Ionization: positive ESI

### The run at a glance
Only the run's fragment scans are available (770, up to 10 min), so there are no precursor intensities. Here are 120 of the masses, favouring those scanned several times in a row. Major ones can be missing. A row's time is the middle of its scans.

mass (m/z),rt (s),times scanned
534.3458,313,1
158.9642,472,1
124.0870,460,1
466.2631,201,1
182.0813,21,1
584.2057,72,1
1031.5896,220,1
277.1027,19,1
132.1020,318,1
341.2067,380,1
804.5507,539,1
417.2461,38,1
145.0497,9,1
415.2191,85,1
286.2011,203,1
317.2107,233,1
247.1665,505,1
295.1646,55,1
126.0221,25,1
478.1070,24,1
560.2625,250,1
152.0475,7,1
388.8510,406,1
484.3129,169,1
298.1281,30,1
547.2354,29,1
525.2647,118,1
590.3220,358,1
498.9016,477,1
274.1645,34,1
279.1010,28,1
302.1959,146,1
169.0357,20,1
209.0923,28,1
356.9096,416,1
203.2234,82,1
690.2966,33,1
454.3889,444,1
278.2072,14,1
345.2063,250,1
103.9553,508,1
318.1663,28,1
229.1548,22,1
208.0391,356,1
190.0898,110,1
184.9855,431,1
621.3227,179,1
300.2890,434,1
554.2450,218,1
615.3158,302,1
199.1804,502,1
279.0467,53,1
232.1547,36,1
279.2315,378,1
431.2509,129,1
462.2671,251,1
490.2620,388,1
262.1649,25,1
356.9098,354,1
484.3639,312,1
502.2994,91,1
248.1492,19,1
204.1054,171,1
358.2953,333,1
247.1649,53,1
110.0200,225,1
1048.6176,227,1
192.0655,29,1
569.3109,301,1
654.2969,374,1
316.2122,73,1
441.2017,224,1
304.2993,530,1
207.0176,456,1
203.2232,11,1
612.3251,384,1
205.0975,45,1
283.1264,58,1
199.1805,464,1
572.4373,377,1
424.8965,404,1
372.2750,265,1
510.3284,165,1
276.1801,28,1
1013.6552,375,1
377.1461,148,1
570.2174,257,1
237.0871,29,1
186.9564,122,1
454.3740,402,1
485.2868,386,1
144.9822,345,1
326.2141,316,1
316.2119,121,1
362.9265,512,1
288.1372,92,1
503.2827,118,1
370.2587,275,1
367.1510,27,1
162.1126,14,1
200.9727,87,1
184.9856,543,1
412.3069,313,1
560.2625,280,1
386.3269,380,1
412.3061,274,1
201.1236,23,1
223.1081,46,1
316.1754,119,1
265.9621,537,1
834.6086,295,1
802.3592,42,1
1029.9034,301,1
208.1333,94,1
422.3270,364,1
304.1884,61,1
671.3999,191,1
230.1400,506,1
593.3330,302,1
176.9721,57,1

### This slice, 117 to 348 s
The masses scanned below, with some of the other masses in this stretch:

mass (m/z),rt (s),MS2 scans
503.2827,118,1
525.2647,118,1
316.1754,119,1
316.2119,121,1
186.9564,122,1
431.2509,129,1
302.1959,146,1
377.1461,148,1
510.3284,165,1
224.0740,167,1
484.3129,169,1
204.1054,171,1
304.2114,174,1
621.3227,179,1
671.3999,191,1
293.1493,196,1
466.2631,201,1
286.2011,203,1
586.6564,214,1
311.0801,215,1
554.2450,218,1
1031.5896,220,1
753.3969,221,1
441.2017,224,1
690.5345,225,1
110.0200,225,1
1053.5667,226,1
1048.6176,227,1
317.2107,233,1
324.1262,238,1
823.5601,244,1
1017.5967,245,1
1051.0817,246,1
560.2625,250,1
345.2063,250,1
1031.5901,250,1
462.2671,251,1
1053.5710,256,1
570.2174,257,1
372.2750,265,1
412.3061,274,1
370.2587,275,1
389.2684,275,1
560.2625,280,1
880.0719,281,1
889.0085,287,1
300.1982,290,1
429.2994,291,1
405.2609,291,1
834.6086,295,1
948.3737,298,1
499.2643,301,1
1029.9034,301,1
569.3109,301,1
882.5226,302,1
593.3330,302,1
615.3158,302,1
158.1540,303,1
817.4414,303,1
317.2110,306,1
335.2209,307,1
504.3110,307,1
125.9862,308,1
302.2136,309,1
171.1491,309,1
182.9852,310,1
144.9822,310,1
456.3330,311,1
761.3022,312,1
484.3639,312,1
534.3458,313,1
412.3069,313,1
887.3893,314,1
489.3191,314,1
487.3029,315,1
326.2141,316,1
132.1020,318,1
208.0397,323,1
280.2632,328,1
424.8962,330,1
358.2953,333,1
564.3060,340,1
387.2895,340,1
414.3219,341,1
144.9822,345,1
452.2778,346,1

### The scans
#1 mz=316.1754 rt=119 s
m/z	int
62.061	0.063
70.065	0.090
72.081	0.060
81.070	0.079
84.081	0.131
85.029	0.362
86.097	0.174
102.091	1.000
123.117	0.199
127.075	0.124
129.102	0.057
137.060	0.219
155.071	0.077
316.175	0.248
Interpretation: Composition C15H26NO6+; not identified further.
Peak formulas, by exact mass:
- m/z 62.061 C2H8NO+
- m/z 70.065 C4H8N+
- m/z 72.081 C4H10N+
- m/z 81.070 C6H9+
- m/z 84.081 C5H10N+
- m/z 85.029 C4H5O2+
- m/z 86.097 C5H12N+
- m/z 102.091 C5H12NO+
- m/z 123.117 C9H15+
- m/z 127.075 C7H11O2+
- m/z 137.060 C8H9O2+
- m/z 155.071 C8H11O3+
- m/z 316.175 C15H26NO6+ precursor

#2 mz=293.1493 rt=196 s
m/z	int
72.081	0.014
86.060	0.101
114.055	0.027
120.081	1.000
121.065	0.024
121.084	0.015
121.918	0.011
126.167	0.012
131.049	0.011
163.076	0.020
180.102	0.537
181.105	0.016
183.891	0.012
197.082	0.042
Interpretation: C15H21N2O4+; most likely C15H20N2O4 as [M+H]+. No structure assigned.
Chance of each structure for C15H20N2O4 [M+H]+:
- COC(=O)C(Cc1ccccc1)NC(=O)C(C)NC(C)=O (in silico) (23%)
- other (77%)
Peak formulas, by exact mass:
- m/z 86.060 C4H8NO+
- m/z 120.081 C8H10N+
- m/z 180.102 C10H14NO2+
- m/z 197.082 C10H13O4+ (loss of C5H8N2)

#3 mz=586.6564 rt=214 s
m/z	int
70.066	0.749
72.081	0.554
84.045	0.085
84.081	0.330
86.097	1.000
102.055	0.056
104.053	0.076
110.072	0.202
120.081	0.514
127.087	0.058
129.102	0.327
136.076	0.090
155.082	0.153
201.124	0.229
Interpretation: Low-mass fragments fit 155.082 C7H11N2O2+, 136.076 C8H10NO+, 127.087 C6H11N2O+, 120.081 C8H10N+, 110.072 C5H8N3+, 102.055 C4H8NO2+, 86.097 C5H12N+, 84.081 C5H10N+, 84.045 C4H6NO+, 72.081 C4H10N+, 70.066 C4H8N+. Commonly read as 120.081 (phenylalanine immonium), 110.072 (histidine immonium), 86.097 (leucine or isoleucine immonium), though other structures fit.

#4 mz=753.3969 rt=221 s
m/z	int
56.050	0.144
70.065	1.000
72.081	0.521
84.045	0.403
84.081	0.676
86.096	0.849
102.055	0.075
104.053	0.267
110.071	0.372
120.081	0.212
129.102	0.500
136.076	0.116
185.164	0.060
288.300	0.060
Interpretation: Low-mass fragments fit 136.076 C8H10NO+, 129.102 C6H13N2O+, 120.081 C8H10N+, 110.071 C5H8N3+, 102.055 C4H8NO2+, 86.096 C5H12N+, 84.081 C5H10N+, 84.045 C4H6NO+, 72.081 C4H10N+, 70.065 C4H8N+, 56.050 C3H6N+. Commonly read as 120.081 (phenylalanine immonium), 110.071 (histidine immonium), 86.096 (leucine or isoleucine immonium), though other structures fit. Tentative formulas, best first: C43H57N6O2S2+, score 0.25.

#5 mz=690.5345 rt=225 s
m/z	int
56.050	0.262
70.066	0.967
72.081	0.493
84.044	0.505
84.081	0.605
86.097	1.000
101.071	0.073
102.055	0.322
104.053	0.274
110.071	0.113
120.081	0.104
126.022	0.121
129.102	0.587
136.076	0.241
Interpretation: Tentative composition C34H76NO12+. This ion alone may not settle the call.
Peak formulas, by exact mass:
- m/z 56.050 C3H6N+
- m/z 70.066 C4H8N+
- m/z 72.081 C4H10N+
- m/z 84.044 C4H6NO+
- m/z 84.081 C5H10N+
- m/z 86.097 C5H12N+
- m/z 102.055 C4H8NO2+
- m/z 120.081 C8H10N+
- m/z 136.076 C8H10NO+

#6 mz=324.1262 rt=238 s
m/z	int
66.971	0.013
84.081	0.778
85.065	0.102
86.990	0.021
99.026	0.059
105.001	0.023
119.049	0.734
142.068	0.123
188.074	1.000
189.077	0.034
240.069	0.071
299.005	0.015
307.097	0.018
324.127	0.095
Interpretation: The ion is best explained as C16H22NO4S+.
Peak formulas, by exact mass:
- m/z 84.081 C5H10N+
- m/z 85.065 C5H9O+
- m/z 99.026 C5H7S+
- m/z 119.049 C8H7O+
- m/z 142.068 C7H12NS+
- m/z 188.074 C8H14NO2S+
- m/z 240.069 C11H14NO3S+ (loss of C5H8O)
- m/z 324.127 C16H22NO4S+ precursor

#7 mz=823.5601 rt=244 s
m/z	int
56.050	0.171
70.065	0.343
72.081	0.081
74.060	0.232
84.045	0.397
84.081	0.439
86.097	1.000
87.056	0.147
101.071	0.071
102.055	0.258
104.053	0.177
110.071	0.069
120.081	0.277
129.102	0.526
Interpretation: Low-mass fragments fit 129.102 C6H13N2O+, 120.081 C8H10N+, 110.071 C5H8N3+, 102.055 C4H8NO2+, 101.071 C4H9N2O+, 87.056 C3H7N2O+, 86.097 C5H12N+, 84.081 C5H10N+, 84.045 C4H6NO+, 74.060 C3H8NO+, 72.081 C4H10N+, 70.065 C4H8N+, 56.050 C3H6N+. Commonly read as 120.081 (phenylalanine immonium), 86.097 (leucine or isoleucine immonium), 84.081 (lysine or pipecolate immonium), though other structures fit.

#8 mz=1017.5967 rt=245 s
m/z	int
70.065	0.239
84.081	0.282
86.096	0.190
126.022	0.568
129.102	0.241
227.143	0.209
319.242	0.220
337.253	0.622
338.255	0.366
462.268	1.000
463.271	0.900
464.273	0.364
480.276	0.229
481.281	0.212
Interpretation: Low-mass fragments fit 129.102 C6H13N2O+, 86.096 C5H12N+, 84.081 C5H10N+, 70.065 C4H8N+. Commonly read as 86.096 (leucine or isoleucine immonium), 84.081 (lysine or pipecolate immonium), 70.065 (proline immonium), though other structures fit.

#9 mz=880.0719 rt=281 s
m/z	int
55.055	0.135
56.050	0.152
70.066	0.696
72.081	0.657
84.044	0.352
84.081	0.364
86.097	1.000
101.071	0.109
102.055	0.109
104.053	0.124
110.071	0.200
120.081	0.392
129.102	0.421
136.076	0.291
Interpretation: Low-mass fragments fit 136.076 C8H10NO+, 129.102 C6H13N2O+, 120.081 C8H10N+, 110.071 C5H8N3+, 102.055 C4H8NO2+, 101.071 C4H9N2O+, 86.097 C5H12N+, 84.081 C5H10N+, 84.044 C4H6NO+, 72.081 C4H10N+, 70.066 C4H8N+, 56.050 C3H6N+, 55.055 C4H7+. Commonly read as 136.076 (tyrosine immonium), 120.081 (phenylalanine immonium), 110.071 (histidine immonium), though other structures fit.

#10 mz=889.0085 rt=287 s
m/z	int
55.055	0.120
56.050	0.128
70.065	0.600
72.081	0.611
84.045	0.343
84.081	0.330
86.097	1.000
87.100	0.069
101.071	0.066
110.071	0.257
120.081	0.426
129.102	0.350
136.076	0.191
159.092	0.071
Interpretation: Low-mass fragments fit 159.092 C10H11N2+, 136.076 C8H10NO+, 129.102 C6H13N2O+, 120.081 C8H10N+, 110.071 C5H8N3+, 101.071 C4H9N2O+, 86.097 C5H12N+, 84.081 C5H10N+, 84.045 C4H6NO+, 72.081 C4H10N+, 70.065 C4H8N+, 56.050 C3H6N+, 55.055 C4H7+. Commonly read as 136.076 (tyrosine immonium), 120.081 (phenylalanine immonium), 110.071 (histidine immonium), though other structures fit.

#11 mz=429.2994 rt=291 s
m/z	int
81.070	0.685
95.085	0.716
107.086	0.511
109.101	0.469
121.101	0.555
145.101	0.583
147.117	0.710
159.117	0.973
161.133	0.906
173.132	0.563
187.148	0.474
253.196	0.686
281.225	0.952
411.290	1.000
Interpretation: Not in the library, but it fragments like 9-acetyl-17-hydroxy-10,14-dimethyl-20-oxahexacyclo[11.9.0.0<2,10>.0<4,9>.0<14, 19>.0<19,21>]docosane (CC(=O)C12CCCCC1CC1C3CC4OC45CC(O)CCC5(C)C3CCC12C) offset by +42.0106 = +C2H2O. That gives C27H40O4 ([M+H]+). Treat the relationship as a lead only.
Peak formulas, by exact mass:
- m/z 81.070 C6H9+
- m/z 95.085 C7H11+
- m/z 107.086 C8H11+
- m/z 109.101 C8H13+
- m/z 121.101 C9H13+
- m/z 145.101 C11H13+
- m/z 147.117 C11H15+
- m/z 159.117 C12H15+
- m/z 161.133 C12H17+
- m/z 173.132 C13H17+
- m/z 187.148 C14H19+
- m/z 411.290 C27H39O3+ (loss of H2O)

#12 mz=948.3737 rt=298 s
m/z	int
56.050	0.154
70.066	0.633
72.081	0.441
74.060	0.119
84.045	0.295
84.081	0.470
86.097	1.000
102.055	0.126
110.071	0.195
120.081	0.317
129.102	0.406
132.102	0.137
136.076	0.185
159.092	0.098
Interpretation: Low-mass fragments fit 159.092 C10H11N2+, 136.076 C8H10NO+, 132.102 C6H14NO2+, 129.102 C6H13N2O+, 120.081 C8H10N+, 110.071 C5H8N3+, 102.055 C4H8NO2+, 86.097 C5H12N+, 84.081 C5H10N+, 84.045 C4H6NO+, 74.060 C3H8NO+, 72.081 C4H10N+, 70.066 C4H8N+, 56.050 C3H6N+. Commonly read as 136.076 (tyrosine immonium), 120.081 (phenylalanine immonium), 110.071 (histidine immonium), though other structures fit.

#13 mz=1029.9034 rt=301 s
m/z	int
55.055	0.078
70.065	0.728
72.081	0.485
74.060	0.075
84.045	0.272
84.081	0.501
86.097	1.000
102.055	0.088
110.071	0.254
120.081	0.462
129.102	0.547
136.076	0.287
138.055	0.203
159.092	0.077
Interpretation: Low-mass fragments fit 159.092 C10H11N2+, 138.055 C7H8NO2+, 136.076 C8H10NO+, 129.102 C6H13N2O+, 120.081 C8H10N+, 110.071 C5H8N3+, 102.055 C4H8NO2+, 86.097 C5H12N+, 84.081 C5H10N+, 84.045 C4H6NO+, 74.060 C3H8NO+, 72.081 C4H10N+, 70.065 C4H8N+, 55.055 C4H7+. Commonly read as 136.076 (tyrosine immonium), 120.081 (phenylalanine immonium), 110.071 (histidine immonium), though other structures fit.

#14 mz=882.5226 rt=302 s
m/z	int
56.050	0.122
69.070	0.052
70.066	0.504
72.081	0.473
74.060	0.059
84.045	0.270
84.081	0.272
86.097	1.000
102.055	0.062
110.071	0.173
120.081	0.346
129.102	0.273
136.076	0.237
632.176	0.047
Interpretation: Low-mass fragments fit 136.076 C8H10NO+, 129.102 C6H13N2O+, 120.081 C8H10N+, 110.071 C5H8N3+, 102.055 C4H8NO2+, 86.097 C5H12N+, 84.081 C5H10N+, 84.045 C4H6NO+, 74.060 C3H8NO+, 72.081 C4H10N+, 70.066 C4H8N+, 69.070 C5H9+, 56.050 C3H6N+. Commonly read as 136.076 (tyrosine immonium), 120.081 (phenylalanine immonium), 110.071 (histidine immonium), though other structures fit.

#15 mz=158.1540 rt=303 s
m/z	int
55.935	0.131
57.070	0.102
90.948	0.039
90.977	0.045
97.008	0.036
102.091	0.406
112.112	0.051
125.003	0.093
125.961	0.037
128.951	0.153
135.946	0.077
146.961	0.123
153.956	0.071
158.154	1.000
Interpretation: C9H20NO+; most likely C9H19NO as [M+H]+. No structure assigned.

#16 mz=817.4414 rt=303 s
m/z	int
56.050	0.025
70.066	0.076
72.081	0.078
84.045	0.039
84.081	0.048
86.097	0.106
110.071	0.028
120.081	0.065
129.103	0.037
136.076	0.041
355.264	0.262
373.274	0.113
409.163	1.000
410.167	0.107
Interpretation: Low-mass fragments fit 120.081 C8H10N+, 86.097 C5H12N+, 72.081 C4H10N+, 70.066 C4H8N+.

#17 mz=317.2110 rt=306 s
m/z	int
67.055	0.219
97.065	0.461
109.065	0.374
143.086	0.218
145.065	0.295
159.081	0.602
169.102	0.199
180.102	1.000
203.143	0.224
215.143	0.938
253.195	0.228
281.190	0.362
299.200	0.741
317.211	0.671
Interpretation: Composition C20H29O3+; not identified further.
Peak formulas, by exact mass:
- m/z 67.055 C5H7+
- m/z 97.065 C6H9O+
- m/z 109.065 C7H9O+
- m/z 143.086 C11H11+
- m/z 145.065 C10H9O+
- m/z 159.081 C11H11O+
- m/z 169.102 C13H13+
- m/z 203.143 C14H19O+
- m/z 215.143 C15H19O+
- m/z 253.195 C19H25+ (loss of CH2O2 + H2O)
- m/z 281.190 C20H25O+ (loss of 2 H2O)
- m/z 299.200 C20H27O2+ (loss of H2O)
- m/z 317.211 C20H29O3+ precursor

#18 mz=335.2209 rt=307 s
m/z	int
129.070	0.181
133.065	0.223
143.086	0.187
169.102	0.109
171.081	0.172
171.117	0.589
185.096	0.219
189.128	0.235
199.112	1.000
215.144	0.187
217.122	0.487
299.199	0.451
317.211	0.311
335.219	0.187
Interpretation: Composition C20H31O4+; not identified further.
Chance of each structure:
- delta-12-PGJ2 (LMFA03010020), CCCCCC(O)CC=C1C(=O)C=CC1CC=CCCCC(=O)O as [M+H]+ (35%)
- delta-12-Prostaglandin D2, CCCCCC(O)CC=C1C(=O)CC(O)C1CC=CCCCC(=O)O as [M+H-H2O]+ (14%)
- other (51%)
Peak formulas, by exact mass:
- m/z 129.070 C10H9+
- m/z 133.065 C9H9O+
- m/z 143.086 C11H11+
- m/z 169.102 C13H13+
- m/z 171.081 C12H11O+
- m/z 171.117 C13H15+
- m/z 189.128 C13H17O+
- m/z 217.122 C14H17O2+
- m/z 317.211 C20H29O3+ (loss of H2O)
- m/z 335.219 C20H31O4+ precursor

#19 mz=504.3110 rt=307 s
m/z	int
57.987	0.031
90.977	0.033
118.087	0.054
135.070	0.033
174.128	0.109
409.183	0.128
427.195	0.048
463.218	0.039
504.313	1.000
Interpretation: Low-mass fragments fit 174.128 C12H16N+, 118.087 C5H12NO2+.

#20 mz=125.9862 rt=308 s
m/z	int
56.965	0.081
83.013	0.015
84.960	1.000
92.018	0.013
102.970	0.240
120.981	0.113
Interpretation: Likely calcium adduct ion: CaC3H4NO2+.

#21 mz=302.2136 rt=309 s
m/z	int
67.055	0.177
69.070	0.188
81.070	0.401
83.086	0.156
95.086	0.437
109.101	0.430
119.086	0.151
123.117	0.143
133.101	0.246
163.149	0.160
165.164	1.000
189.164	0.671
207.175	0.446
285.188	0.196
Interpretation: Tentative composition C16H32NO2S+.
Peak formulas, by exact mass:
- m/z 67.055 C5H7+
- m/z 69.070 C5H9+
- m/z 81.070 C6H9+
- m/z 83.086 C6H11+
- m/z 95.086 C7H11+
- m/z 109.101 C8H13+
- m/z 119.086 C9H11+
- m/z 123.117 C9H15+
- m/z 133.101 C10H13+
- m/z 163.149 C12H19+
- m/z 165.164 C12H21+
- m/z 189.164 C14H21+
- m/z 207.175 C14H23O+
- m/z 285.188 C16H29O2S+ (loss of NH3)

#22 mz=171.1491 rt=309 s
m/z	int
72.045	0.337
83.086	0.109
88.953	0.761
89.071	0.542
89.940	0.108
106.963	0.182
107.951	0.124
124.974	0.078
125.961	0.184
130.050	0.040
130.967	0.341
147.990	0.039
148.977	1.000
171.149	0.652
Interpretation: Composition C9H19N2O+; not identified further. A better scan would help confirm this. Much of the strong signal is not assigned to this ion.

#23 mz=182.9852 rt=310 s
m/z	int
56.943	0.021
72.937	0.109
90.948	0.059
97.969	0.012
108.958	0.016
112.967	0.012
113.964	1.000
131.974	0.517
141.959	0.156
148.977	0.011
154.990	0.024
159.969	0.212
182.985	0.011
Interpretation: Likely inorganic or metal-containing ion.

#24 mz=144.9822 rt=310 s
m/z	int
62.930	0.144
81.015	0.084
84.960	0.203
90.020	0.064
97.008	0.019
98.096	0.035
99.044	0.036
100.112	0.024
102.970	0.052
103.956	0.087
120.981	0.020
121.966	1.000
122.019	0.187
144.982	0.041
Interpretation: Likely inorganic or metal-containing ion.

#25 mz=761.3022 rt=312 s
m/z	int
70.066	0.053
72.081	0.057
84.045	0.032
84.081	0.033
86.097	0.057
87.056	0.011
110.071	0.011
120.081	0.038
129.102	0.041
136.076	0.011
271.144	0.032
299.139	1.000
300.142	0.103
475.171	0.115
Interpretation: Tentative composition C39H45N4O12+.
Peak formulas, by exact mass:
- m/z 70.066 C4H8N+
- m/z 72.081 C4H10N+
- m/z 86.097 C5H12N+
- m/z 129.102 C6H13N2O+
- m/z 299.139 C17H19N2O3+
- m/z 475.171 C23H27N2O9+

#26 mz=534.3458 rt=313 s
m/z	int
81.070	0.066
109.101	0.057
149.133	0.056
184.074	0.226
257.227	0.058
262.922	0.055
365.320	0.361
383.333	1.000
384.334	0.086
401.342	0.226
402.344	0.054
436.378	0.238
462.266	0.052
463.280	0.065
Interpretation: Composition C27H52NO7S+; not identified further. A better scan would help confirm this.

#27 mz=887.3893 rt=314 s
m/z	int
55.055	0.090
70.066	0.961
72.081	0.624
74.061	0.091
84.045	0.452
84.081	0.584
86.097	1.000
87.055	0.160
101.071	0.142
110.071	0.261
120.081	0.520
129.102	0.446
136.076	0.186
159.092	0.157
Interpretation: Low-mass fragments fit 159.092 C10H11N2+, 136.076 C8H10NO+, 129.102 C6H13N2O+, 120.081 C8H10N+, 110.071 C5H8N3+, 101.071 C4H9N2O+, 87.055 C3H7N2O+, 86.097 C5H12N+, 84.081 C5H10N+, 84.045 C4H6NO+, 74.061 C3H8NO+, 72.081 C4H10N+, 70.066 C4H8N+, 55.055 C4H7+. Commonly read as 159.092 (tryptophan immonium), 136.076 (tyrosine immonium), 120.081 (phenylalanine immonium), though other structures fit.

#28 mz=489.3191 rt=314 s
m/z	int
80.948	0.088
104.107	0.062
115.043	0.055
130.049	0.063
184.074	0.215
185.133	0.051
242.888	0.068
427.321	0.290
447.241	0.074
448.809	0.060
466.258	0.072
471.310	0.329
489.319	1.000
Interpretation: Mass differences fit H2O to 471.310. Low-mass fragments fit 130.049 C5H8NO3+, 104.107 C5H14NO+. Commonly read as 104.107 (choline), though other structures fit.

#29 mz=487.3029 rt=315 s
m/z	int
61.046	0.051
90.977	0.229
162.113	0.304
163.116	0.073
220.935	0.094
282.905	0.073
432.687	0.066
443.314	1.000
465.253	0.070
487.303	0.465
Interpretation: Tentative composition C27H44NaO6+.
Peak formulas, by exact mass:
- m/z 443.314 C26H44NaO4+ (loss of CO2)
- m/z 487.303 C27H44NaO6+ precursor

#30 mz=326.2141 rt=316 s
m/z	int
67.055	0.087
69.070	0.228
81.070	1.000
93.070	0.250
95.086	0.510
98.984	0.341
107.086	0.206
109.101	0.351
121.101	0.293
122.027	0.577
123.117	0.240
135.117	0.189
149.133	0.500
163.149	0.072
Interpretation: [M+H]+ of C18H31NO2S, probably S-farnesylcysteine, CC(C)=CCCC(C)=CCCC(C)=CCSCC(N)C(=O)O.
Chance of each structure for C18H31NO2S [M+H]+:
- S-farnesylcysteine, CC(C)=CCCC(C)=CCCC(C)=CCSCC(N)C(=O)O (70%)
- CC(C)=CCCC(C)=CCCC(C)=CCNC(CS)C(=O)O (8%)
- other (22%)
Peak formulas, by exact mass:
- m/z 67.055 C5H7+
- m/z 69.070 C5H9+
- m/z 81.070 C6H9+
- m/z 93.070 C7H9+
- m/z 95.086 C7H11+
- m/z 107.086 C8H11+
- m/z 109.101 C8H13+
- m/z 121.101 C9H13+
- m/z 122.027 C3H8NO2S+
- m/z 123.117 C9H15+
- m/z 135.117 C10H15+
- m/z 149.133 C11H17+
- m/z 163.149 C12H19+

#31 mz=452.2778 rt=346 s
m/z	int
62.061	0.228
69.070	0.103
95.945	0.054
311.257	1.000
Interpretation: Likely the lipid LPE 16:1 (C21H42NO7P, [M+H]+).
Peak formulas, by exact mass:
- m/z 62.061 C2H8NO+
- m/z 69.070 C5H9+
- m/z 311.257 C19H35O3+

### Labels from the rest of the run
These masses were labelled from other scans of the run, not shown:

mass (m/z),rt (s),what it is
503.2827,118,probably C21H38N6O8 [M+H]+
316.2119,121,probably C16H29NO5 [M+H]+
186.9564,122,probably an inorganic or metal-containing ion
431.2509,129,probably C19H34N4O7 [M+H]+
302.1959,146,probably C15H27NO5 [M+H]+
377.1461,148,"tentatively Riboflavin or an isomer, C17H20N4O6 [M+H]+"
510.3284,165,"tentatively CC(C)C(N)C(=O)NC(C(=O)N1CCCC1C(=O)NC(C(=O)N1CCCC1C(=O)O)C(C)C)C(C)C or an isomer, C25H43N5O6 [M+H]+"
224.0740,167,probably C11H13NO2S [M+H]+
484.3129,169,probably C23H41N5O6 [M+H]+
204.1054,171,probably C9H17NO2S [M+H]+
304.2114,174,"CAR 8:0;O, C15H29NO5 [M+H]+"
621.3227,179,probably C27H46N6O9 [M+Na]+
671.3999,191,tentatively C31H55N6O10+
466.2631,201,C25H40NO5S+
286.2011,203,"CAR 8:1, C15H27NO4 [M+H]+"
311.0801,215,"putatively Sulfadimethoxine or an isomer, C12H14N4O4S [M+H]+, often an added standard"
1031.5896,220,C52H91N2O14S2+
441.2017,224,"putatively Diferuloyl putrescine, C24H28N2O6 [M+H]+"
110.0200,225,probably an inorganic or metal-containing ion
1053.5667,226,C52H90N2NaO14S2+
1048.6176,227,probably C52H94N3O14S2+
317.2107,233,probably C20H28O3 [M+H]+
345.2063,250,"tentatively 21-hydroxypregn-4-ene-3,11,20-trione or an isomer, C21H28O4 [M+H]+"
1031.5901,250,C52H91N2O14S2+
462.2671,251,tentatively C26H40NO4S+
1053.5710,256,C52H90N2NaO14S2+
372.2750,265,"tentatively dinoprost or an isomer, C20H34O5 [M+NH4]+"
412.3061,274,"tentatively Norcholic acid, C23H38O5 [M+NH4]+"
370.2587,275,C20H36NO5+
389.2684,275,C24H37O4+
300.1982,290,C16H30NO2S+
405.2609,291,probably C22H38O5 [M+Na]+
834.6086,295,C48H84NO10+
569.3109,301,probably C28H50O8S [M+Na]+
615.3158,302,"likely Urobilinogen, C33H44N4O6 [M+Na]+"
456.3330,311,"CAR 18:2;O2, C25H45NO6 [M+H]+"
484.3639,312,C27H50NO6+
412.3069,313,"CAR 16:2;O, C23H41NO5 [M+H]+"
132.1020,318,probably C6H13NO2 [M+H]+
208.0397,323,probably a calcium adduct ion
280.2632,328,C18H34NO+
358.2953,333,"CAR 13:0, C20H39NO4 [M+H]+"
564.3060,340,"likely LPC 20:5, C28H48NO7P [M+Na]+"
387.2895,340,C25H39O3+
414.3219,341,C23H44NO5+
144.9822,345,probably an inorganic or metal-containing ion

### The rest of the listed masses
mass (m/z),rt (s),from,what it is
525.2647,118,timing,probably [M+Na]+ of the molecule that gives 503.2827 (C21H38N6O8)
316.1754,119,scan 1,C15H26NO6+
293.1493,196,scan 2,probably C15H20N2O4 [M+H]+
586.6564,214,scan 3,unlabelled
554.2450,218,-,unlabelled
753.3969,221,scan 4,unlabelled
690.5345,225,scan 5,tentatively C34H76NO12+
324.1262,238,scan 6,C16H22NO4S+
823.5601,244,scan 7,unlabelled
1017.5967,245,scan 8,unlabelled
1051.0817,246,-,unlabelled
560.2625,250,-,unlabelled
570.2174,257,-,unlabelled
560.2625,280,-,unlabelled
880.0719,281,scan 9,unlabelled
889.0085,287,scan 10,unlabelled
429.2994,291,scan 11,probably C27H40O4 [M+H]+
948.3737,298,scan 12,unlabelled
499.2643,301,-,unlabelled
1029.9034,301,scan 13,unlabelled
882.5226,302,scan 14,unlabelled
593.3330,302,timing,probably [M+H]+ of the molecule that gives 615.3158 (likely Urobilinogen)
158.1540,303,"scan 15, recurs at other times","probably C9H19NO [M+H]+ (perhaps background, or a peak's tail)"
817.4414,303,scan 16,unlabelled
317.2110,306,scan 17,C20H29O3+
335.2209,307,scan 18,C20H31O4+
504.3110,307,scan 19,unlabelled
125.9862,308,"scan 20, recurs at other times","probably a calcium adduct ion (perhaps background, or a peak's tail)"
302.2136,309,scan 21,tentatively C16H32NO2S+
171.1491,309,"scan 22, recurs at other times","probably C9H19N2O+ (the spectrum may be mixed) (perhaps background, or a peak's tail)"
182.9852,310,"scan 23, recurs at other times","probably an inorganic or metal-containing ion (perhaps background, or a peak's tail)"
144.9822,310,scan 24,probably an inorganic or metal-containing ion
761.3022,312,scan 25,tentatively C39H45N4O12+
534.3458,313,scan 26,probably C27H52NO7S+
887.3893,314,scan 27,unlabelled
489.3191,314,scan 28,unlabelled
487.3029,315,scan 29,tentatively C27H44NaO6+
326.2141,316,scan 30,"likely S-farnesylcysteine, C18H31NO2S [M+H]+"
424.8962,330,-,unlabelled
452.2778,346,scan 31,"likely LPE 16:1, C21H42NO7P [M+H]+"

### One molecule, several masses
- At 118 s, 2 masses probably come from one molecule, C21H38N6O8: 503.2827 [M+H]+ and 525.2647 [M+Na]+.
- At 302 s, 2 masses probably come from one molecule, likely Urobilinogen (C33H44N4O6): 615.3158 [M+Na]+ and 593.3330 [M+H]+.